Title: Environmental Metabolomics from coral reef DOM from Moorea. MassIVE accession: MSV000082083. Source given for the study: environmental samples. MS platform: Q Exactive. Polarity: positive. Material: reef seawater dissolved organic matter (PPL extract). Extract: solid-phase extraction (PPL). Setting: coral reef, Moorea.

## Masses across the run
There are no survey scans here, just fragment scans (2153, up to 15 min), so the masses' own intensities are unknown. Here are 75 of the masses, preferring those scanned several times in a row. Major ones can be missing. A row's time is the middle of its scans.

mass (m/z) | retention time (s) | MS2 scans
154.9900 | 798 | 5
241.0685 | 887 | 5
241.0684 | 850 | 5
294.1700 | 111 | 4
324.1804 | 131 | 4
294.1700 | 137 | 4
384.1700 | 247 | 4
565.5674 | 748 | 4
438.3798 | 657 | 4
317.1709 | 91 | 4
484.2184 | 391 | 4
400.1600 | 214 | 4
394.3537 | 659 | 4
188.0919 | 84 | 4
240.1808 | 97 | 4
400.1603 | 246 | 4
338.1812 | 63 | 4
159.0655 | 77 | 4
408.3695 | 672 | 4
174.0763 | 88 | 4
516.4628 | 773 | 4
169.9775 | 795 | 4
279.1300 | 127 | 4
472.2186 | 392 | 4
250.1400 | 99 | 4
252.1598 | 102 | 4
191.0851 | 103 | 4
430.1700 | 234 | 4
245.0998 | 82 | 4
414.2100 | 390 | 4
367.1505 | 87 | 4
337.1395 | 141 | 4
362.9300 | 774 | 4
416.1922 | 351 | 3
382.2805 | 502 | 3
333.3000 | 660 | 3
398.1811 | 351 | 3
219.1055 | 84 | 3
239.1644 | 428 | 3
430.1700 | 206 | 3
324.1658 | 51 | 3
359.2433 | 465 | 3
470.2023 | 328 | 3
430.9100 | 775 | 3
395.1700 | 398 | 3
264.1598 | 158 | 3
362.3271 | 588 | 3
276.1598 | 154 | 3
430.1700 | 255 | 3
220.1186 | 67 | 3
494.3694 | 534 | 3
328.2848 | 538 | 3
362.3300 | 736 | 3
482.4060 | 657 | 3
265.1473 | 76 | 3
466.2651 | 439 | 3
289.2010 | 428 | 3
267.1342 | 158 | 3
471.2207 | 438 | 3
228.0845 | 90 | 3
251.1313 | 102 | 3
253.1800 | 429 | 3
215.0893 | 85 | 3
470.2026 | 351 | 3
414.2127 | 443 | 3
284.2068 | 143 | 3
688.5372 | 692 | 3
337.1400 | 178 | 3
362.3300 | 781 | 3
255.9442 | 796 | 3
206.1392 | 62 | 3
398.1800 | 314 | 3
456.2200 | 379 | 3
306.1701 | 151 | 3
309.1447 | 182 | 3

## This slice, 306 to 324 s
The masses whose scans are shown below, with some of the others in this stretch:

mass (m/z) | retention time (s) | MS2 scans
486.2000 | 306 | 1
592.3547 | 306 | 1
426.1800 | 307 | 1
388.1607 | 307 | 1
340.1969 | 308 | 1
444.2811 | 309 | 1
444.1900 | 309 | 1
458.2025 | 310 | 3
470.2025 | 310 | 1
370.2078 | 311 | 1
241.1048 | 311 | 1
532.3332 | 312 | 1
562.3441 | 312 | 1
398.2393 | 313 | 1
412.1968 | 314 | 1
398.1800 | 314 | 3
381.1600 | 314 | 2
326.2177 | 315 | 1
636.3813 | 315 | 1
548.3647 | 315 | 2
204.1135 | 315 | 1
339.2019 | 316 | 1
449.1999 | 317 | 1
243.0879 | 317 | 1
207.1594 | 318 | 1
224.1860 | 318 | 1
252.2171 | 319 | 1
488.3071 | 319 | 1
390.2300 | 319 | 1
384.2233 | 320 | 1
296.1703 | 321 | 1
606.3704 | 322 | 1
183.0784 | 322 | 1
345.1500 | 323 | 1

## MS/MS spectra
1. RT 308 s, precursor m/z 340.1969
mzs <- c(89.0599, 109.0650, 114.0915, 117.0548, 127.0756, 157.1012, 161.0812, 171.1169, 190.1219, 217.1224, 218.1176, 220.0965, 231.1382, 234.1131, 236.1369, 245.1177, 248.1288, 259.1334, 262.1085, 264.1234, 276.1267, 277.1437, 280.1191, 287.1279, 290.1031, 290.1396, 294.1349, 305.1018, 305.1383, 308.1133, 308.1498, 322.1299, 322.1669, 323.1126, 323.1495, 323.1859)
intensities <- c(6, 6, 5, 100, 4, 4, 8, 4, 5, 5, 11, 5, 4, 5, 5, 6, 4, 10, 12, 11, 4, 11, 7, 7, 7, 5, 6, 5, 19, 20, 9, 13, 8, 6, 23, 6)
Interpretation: Ion formula probably C14H30NO8+.

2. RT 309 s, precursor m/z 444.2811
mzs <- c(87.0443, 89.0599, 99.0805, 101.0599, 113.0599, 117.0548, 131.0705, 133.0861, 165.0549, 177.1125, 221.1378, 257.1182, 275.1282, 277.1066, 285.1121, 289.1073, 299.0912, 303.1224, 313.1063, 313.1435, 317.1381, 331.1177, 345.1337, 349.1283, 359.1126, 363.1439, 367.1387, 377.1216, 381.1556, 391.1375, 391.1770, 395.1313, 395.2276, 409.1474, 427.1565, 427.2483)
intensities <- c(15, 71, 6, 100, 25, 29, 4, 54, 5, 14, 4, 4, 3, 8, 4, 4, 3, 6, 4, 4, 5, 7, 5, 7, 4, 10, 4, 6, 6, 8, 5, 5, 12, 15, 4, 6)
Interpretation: Likely formula C19H38O10 ([M+NH4]+, ion C19H42NO10+).
Peak assignments: m/z 87.0443 C4H7O2+; m/z 89.0599 C4H9O2+; m/z 99.0805 C6H11O+; m/z 101.0599 C5H9O2+; m/z 113.0599 C6H9O2+; m/z 117.0548 C5H9O3+; m/z 131.0705 C6H11O3+; m/z 133.0861 C6H13O3+; m/z 165.0549 C9H9O3+; m/z 177.1125 C8H17O4+; m/z 395.2276 C18H35O9+
Ranked candidates for C19H38O10 [M+NH4]+: 0.07 COC(=O)CCCOCCOCCOCCOCCOCCOCCOCCO (in silico); 0.06 CCOC(=O)CCOCCOCCOCCOCCOCCOCCOCCO; 0.87 something else

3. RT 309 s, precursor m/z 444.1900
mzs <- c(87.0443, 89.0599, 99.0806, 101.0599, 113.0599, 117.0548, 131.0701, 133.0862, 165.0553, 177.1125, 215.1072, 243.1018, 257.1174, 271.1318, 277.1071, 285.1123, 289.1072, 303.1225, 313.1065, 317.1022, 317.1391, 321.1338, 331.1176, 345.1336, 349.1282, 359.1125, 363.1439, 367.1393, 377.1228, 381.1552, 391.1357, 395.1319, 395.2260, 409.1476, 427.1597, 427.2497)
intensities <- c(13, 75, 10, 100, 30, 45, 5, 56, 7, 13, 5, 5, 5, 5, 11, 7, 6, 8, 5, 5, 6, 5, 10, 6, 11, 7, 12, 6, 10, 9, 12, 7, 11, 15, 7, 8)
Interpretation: Tentative formulas, best first: C19H31N3O7P+ 0.73. Top candidate: [M+H]+ of C19H30N3O7P. If C19H31N3O7P+: assigned ions: 285.1123 C17H17O4+, 257.1174 C16H17O3+, 243.1018 C15H15O3+, 215.1072 C14H15O2+, 177.1125 C8H17O4+, 165.0553 C9H9O3+, 133.0862 C6H13O3+, 131.0701 C6H11O3+, 117.0548 C5H9O3+, 113.0599 C6H9O2+, 101.0599 C5H9O2+, 99.0806 C6H11O+, 89.0599 C4H9O2+, 87.0443 C4H7O2+.

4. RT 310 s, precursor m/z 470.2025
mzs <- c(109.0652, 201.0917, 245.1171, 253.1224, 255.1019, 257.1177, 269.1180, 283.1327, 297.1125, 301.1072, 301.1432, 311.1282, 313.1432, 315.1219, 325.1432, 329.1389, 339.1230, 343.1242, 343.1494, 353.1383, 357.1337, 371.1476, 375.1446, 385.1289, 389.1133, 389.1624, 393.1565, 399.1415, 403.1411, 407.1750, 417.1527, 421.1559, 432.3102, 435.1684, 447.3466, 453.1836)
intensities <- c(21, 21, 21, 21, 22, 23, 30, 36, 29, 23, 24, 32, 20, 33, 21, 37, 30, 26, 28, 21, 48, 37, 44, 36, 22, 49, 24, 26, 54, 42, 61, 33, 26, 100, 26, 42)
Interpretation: Likely formula C22H28O10 ([M+NH4]+, ion C22H32NO10+).

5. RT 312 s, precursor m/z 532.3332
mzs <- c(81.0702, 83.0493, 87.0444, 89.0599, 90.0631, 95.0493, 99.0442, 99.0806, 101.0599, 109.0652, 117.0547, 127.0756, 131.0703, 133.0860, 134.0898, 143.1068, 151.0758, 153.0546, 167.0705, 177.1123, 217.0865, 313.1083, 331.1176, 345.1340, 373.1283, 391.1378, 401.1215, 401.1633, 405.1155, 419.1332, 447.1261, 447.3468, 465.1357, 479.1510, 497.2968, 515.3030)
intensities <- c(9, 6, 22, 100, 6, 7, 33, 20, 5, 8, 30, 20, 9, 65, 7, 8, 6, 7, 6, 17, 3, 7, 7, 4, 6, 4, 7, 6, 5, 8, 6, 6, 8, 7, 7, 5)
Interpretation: Likely formula C23H46O12 ([M+NH4]+, ion C23H50NO12+).
Peak assignments: m/z 81.0702 C6H9+; m/z 83.0493 C5H7O+; m/z 87.0444 C4H7O2+; m/z 89.0599 C4H9O2+; m/z 95.0493 C6H7O+; m/z 99.0442 C5H7O2+; m/z 99.0806 C6H11O+; m/z 101.0599 C5H9O2+; m/z 109.0652 C7H9O+; m/z 117.0547 C5H9O3+; m/z 127.0756 C7H11O2+; m/z 131.0703 C6H11O3+; m/z 133.0860 C6H13O3+; m/z 143.1068 C8H15O2+; m/z 151.0758 C9H11O2+; m/z 153.0546 C8H9O3+; m/z 167.0705 C9H11O3+; m/z 177.1123 C8H17O4+; m/z 497.2968 C23H45O11+

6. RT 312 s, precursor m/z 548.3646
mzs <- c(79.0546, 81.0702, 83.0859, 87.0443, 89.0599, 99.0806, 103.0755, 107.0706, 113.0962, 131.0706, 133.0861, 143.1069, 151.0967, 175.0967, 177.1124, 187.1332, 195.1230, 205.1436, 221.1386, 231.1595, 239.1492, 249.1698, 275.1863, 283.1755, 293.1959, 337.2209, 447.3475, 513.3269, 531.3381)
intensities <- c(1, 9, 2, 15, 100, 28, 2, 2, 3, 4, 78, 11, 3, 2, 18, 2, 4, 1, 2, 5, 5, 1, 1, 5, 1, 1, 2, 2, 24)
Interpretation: Likely formula C24H50O12 ([M+NH4]+, ion C24H54NO12+). Likely class: Organooxygen compounds.
Peak assignments: m/z 81.0702 C6H9+; m/z 87.0443 C4H7O2+; m/z 89.0599 C4H9O2+; m/z 99.0806 C6H11O+; m/z 131.0706 C6H11O3+; m/z 133.0861 C6H13O3+; m/z 143.1069 C8H15O2+; m/z 177.1124 C8H17O4+; m/z 195.1230 C8H19O5+; m/z 231.1595 C12H23O4+; m/z 239.1492 C10H23O6+; m/z 283.1755 C12H27O7+; m/z 531.3381 C24H51O12+

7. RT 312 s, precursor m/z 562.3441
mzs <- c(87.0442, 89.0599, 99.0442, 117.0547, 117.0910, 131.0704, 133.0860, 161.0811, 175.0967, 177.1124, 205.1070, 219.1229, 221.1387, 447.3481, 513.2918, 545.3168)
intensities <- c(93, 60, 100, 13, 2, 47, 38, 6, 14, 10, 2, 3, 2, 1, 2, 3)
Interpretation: Likely formula C24H48O13 ([M+NH4]+, ion C24H52NO13+).
Peak assignments: m/z 87.0442 C4H7O2+; m/z 89.0599 C4H9O2+; m/z 99.0442 C5H7O2+; m/z 117.0547 C5H9O3+; m/z 131.0704 C6H11O3+; m/z 133.0860 C6H13O3+; m/z 161.0811 C7H13O4+; m/z 175.0967 C8H15O4+; m/z 177.1124 C8H17O4+
Ranked candidates for C24H48O13 [M+NH4]+: 0.47 COC(=O)CCOCCOCCOCCOCCOCCOCCOCCOCCOCCOCCO; 0.53 something else

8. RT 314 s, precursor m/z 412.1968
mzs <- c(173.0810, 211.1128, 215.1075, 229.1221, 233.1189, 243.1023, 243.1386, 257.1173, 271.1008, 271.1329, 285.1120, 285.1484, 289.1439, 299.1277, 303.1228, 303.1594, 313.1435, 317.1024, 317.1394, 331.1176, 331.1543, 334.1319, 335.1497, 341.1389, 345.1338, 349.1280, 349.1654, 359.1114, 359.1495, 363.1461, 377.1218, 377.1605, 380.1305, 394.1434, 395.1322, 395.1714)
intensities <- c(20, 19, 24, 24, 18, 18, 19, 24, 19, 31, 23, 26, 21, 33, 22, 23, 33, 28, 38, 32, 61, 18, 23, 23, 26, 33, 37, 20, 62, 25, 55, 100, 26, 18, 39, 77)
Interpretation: Likely formula C20H26O8 ([M+NH4]+, ion C20H30NO8+).
Peak assignments: m/z 173.0810 C8H13O4+; m/z 211.1128 C15H15O+; m/z 215.1075 C14H15O2+; m/z 229.1221 C15H17O2+; m/z 243.1386 C16H19O2+; m/z 271.1329 C17H19O3+; m/z 285.1120 C17H17O4+; m/z 285.1484 C18H21O3+; m/z 289.1439 C17H21O4+; m/z 299.1277 C18H19O4+; m/z 303.1228 C17H19O5+; m/z 303.1594 C18H23O4+; m/z 313.1435 C19H21O4+; m/z 317.1024 C17H17O6+; m/z 317.1394 C18H21O5+; m/z 331.1176 C18H19O6+; m/z 331.1543 C19H23O5+; m/z 335.1497 C18H23O6+; m/z 341.1389 C20H21O5+; m/z 345.1338 C19H21O6+; m/z 349.1280 C18H21O7+; m/z 349.1654 C19H25O6+; m/z 359.1495 C20H23O6+; m/z 377.1605 C20H25O7+; m/z 395.1714 C20H27O8+

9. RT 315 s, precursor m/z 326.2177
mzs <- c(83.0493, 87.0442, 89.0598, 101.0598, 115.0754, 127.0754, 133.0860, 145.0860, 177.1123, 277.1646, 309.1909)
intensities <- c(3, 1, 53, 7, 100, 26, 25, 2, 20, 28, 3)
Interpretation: Likely formula C14H28O7 ([M+NH4]+, ion C14H32NO7+).
Peak assignments: m/z 89.0598 C4H9O2+; m/z 101.0598 C5H9O2+; m/z 115.0754 C6H11O2+; m/z 127.0754 C7H11O2+; m/z 133.0860 C6H13O3+; m/z 177.1123 C8H17O4+; m/z 277.1646 C13H25O6+

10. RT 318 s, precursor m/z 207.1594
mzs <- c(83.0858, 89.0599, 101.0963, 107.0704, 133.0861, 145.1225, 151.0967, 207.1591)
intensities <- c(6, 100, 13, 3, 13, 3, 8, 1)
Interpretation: Composition C10H23O4+; not identified further. Likely class: Organooxygen compounds.
Peak assignments: m/z 83.0858 C6H11+; m/z 89.0599 C4H9O2+; m/z 101.0963 C6H13O+; m/z 133.0861 C6H13O3+; m/z 151.0967 C6H15O4+; m/z 207.1591 precursor

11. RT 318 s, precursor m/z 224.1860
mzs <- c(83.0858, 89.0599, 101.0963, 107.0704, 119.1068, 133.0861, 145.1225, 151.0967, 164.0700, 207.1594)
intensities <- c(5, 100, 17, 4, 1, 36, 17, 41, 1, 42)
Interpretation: [M+NH4]+ of C10H22O4: Triethylene glycol monobutyl ether, CCCCOCCOCCOCCO. Likely class: Organooxygen compounds.
Peak assignments: m/z 83.0858 C6H11+; m/z 89.0599 C4H9O2+ from *CCOCCO; m/z 101.0963 C6H13O+ from *CCOCCCC; m/z 107.0704 C4H11O3+ from *OCCOCCO; m/z 145.1225 C8H17O2+ from *CCOCCOCCCC; m/z 151.0967 C6H15O4+ from *OCCOCCOCCO; m/z 207.1594 C10H23O4+
Ranked candidates for C10H22O4 [M+NH4]+: 0.96 Triethylene glycol monobutyl ether, CCCCOCCOCCOCCO; 0.04 something else

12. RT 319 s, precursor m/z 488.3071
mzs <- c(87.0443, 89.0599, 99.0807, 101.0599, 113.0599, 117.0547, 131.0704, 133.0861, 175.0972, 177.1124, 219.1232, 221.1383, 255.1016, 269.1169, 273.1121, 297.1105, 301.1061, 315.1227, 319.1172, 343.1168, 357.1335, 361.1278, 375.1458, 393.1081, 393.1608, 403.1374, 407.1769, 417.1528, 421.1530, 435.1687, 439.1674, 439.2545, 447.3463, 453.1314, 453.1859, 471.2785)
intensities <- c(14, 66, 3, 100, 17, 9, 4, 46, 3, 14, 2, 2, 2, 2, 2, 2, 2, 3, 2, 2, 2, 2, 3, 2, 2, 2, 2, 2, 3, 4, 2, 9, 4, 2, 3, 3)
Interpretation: Likely formula C21H42O11 ([M+NH4]+, ion C21H46NO11+).
Peak assignments: m/z 87.0443 C4H7O2+; m/z 89.0599 C4H9O2+; m/z 101.0599 C5H9O2+; m/z 113.0599 C6H9O2+; m/z 117.0547 C5H9O3+; m/z 133.0861 C6H13O3+; m/z 177.1124 C8H17O4+; m/z 439.2545 C20H39O10+

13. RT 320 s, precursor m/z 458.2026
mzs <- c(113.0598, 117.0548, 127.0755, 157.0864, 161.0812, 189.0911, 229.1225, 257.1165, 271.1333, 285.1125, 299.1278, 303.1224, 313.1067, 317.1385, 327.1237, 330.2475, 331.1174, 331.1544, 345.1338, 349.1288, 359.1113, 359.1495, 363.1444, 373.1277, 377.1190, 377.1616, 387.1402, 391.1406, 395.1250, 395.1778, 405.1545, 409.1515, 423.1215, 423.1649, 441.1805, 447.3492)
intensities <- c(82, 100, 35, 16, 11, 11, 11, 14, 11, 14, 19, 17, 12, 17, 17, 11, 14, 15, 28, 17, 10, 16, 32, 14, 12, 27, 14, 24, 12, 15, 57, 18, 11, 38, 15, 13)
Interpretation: Likely formula C21H28O10 ([M+NH4]+, ion C21H32NO10+). A better scan would help confirm this.
Peak assignments: m/z 113.0598 C6H9O2+; m/z 117.0548 C5H9O3+; m/z 127.0755 C7H11O2+; m/z 157.0864 C8H13O3+; m/z 161.0812 C7H13O4+; m/z 189.0911 C12H13O2+; m/z 229.1225 C15H17O2+; m/z 299.1278 C18H19O4+; m/z 313.1067 C18H17O5+; m/z 317.1385 C18H21O5+; m/z 327.1237 C19H19O5+; m/z 331.1174 C18H19O6+; m/z 331.1544 C19H23O5+; m/z 345.1338 C19H21O6+; m/z 349.1288 C18H21O7+; m/z 359.1495 C20H23O6+; m/z 363.1444 C19H23O7+; m/z 373.1277 C20H21O7+; m/z 377.1616 C20H25O7+; m/z 391.1406 C20H23O8+; m/z 405.1545 C21H25O8+; m/z 409.1515 C20H25O9+; m/z 423.1649 C21H27O9+

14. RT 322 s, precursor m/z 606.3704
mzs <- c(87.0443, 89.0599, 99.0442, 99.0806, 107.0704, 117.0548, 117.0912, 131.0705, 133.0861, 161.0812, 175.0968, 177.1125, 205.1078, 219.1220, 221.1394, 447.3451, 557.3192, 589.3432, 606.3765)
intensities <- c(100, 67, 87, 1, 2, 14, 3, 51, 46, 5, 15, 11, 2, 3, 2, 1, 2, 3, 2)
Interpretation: Likely formula C26H52O14 ([M+NH4]+, ion C26H56NO14+).
Peak assignments: m/z 87.0443 C4H7O2+; m/z 89.0599 C4H9O2+; m/z 99.0442 C5H7O2+; m/z 117.0548 C5H9O3+; m/z 131.0705 C6H11O3+; m/z 133.0861 C6H13O3+; m/z 161.0812 C7H13O4+; m/z 175.0968 C8H15O4+; m/z 177.1125 C8H17O4+; m/z 606.3765 precursor
Ranked candidates for C26H52O14 [M+NH4]+: 0.23 CC(=O)OCCOCCOCCOCCOCCOCCOCCOCCOCCOCCOCCOCCO (in silico); 0.77 something else

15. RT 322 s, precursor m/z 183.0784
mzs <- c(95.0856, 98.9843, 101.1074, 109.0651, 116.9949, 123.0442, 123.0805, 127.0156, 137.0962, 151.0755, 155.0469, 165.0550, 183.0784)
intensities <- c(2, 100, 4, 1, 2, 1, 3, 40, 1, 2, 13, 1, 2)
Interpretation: [M+H]+ of C6H15O4P: Triethyl phosphate, CCOP(=O)(OCC)OCC.
Peak assignments: m/z 98.9843 H4O4P+; m/z 127.0156 C2H8O4P+; m/z 155.0469 C4H12O4P+; m/z 183.0784 precursor
Ranked candidates for C6H15O4P [M+H]+: 0.98 Triethyl phosphate, CCOP(=O)(OCC)OCC; 0.02 something else

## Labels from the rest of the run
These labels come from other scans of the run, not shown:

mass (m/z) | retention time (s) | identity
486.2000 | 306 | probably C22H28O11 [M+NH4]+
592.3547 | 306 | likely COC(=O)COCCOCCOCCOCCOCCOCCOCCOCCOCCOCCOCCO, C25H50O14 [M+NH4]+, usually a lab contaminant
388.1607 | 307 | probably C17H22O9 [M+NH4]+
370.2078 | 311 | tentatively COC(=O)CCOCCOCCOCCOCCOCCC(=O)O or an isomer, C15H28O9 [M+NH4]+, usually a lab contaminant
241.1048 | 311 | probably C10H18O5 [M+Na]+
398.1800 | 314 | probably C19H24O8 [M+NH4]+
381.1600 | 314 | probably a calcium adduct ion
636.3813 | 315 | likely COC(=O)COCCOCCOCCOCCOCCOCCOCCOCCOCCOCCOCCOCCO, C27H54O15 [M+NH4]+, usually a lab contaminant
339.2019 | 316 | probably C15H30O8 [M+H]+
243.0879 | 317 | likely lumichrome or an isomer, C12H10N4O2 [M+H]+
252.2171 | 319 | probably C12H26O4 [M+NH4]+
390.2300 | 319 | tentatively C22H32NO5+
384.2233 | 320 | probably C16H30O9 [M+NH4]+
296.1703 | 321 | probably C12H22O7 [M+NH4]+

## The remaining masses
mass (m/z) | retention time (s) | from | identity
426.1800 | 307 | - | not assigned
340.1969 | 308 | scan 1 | tentatively C14H30NO8+
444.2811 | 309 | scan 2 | probably C19H38O10 [M+NH4]+, in a PEG-type series, so probably a contaminant
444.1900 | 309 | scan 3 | not assigned
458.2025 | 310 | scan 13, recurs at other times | probably C21H28O10 [M+NH4]+ (perhaps background, or a peak's tail)
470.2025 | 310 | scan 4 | probably C22H28O10 [M+NH4]+
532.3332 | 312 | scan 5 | probably C23H46O12 [M+NH4]+, in a PEG-type series, so probably a contaminant
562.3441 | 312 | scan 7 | probably C24H48O13 [M+NH4]+, in a PEG-type series, so probably a contaminant
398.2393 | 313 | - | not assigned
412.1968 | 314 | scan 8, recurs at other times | probably C20H26O8 [M+NH4]+ (perhaps background, or a peak's tail)
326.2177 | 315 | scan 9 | probably C14H28O7 [M+NH4]+, in a PEG-type series, so probably a contaminant
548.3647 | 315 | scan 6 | probably C24H50O12 [M+NH4]+, in a PEG-type series, so probably a contaminant
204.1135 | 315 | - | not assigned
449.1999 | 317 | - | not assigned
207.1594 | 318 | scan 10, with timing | probably [M+H]+ of the molecule that gives 224.1860 (Triethylene glycol monobutyl ether), usually a lab contaminant
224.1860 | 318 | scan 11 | Triethylene glycol monobutyl ether, C10H22O4 [M+NH4]+, usually a lab contaminant
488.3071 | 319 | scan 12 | probably C21H42O11 [M+NH4]+, in a PEG-type series, so probably a contaminant
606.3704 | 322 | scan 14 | probably C26H52O14 [M+NH4]+, in a PEG-type series, so probably a contaminant
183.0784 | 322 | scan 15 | Triethyl phosphate, C6H15O4P [M+H]+, usually a lab contaminant
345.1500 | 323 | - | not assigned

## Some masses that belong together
- At 318 s, 2 masses probably come from one molecule, Triethylene glycol monobutyl ether (C10H22O4), usually a lab contaminant: 224.1860 [M+NH4]+ and 207.1594 [M+H]+.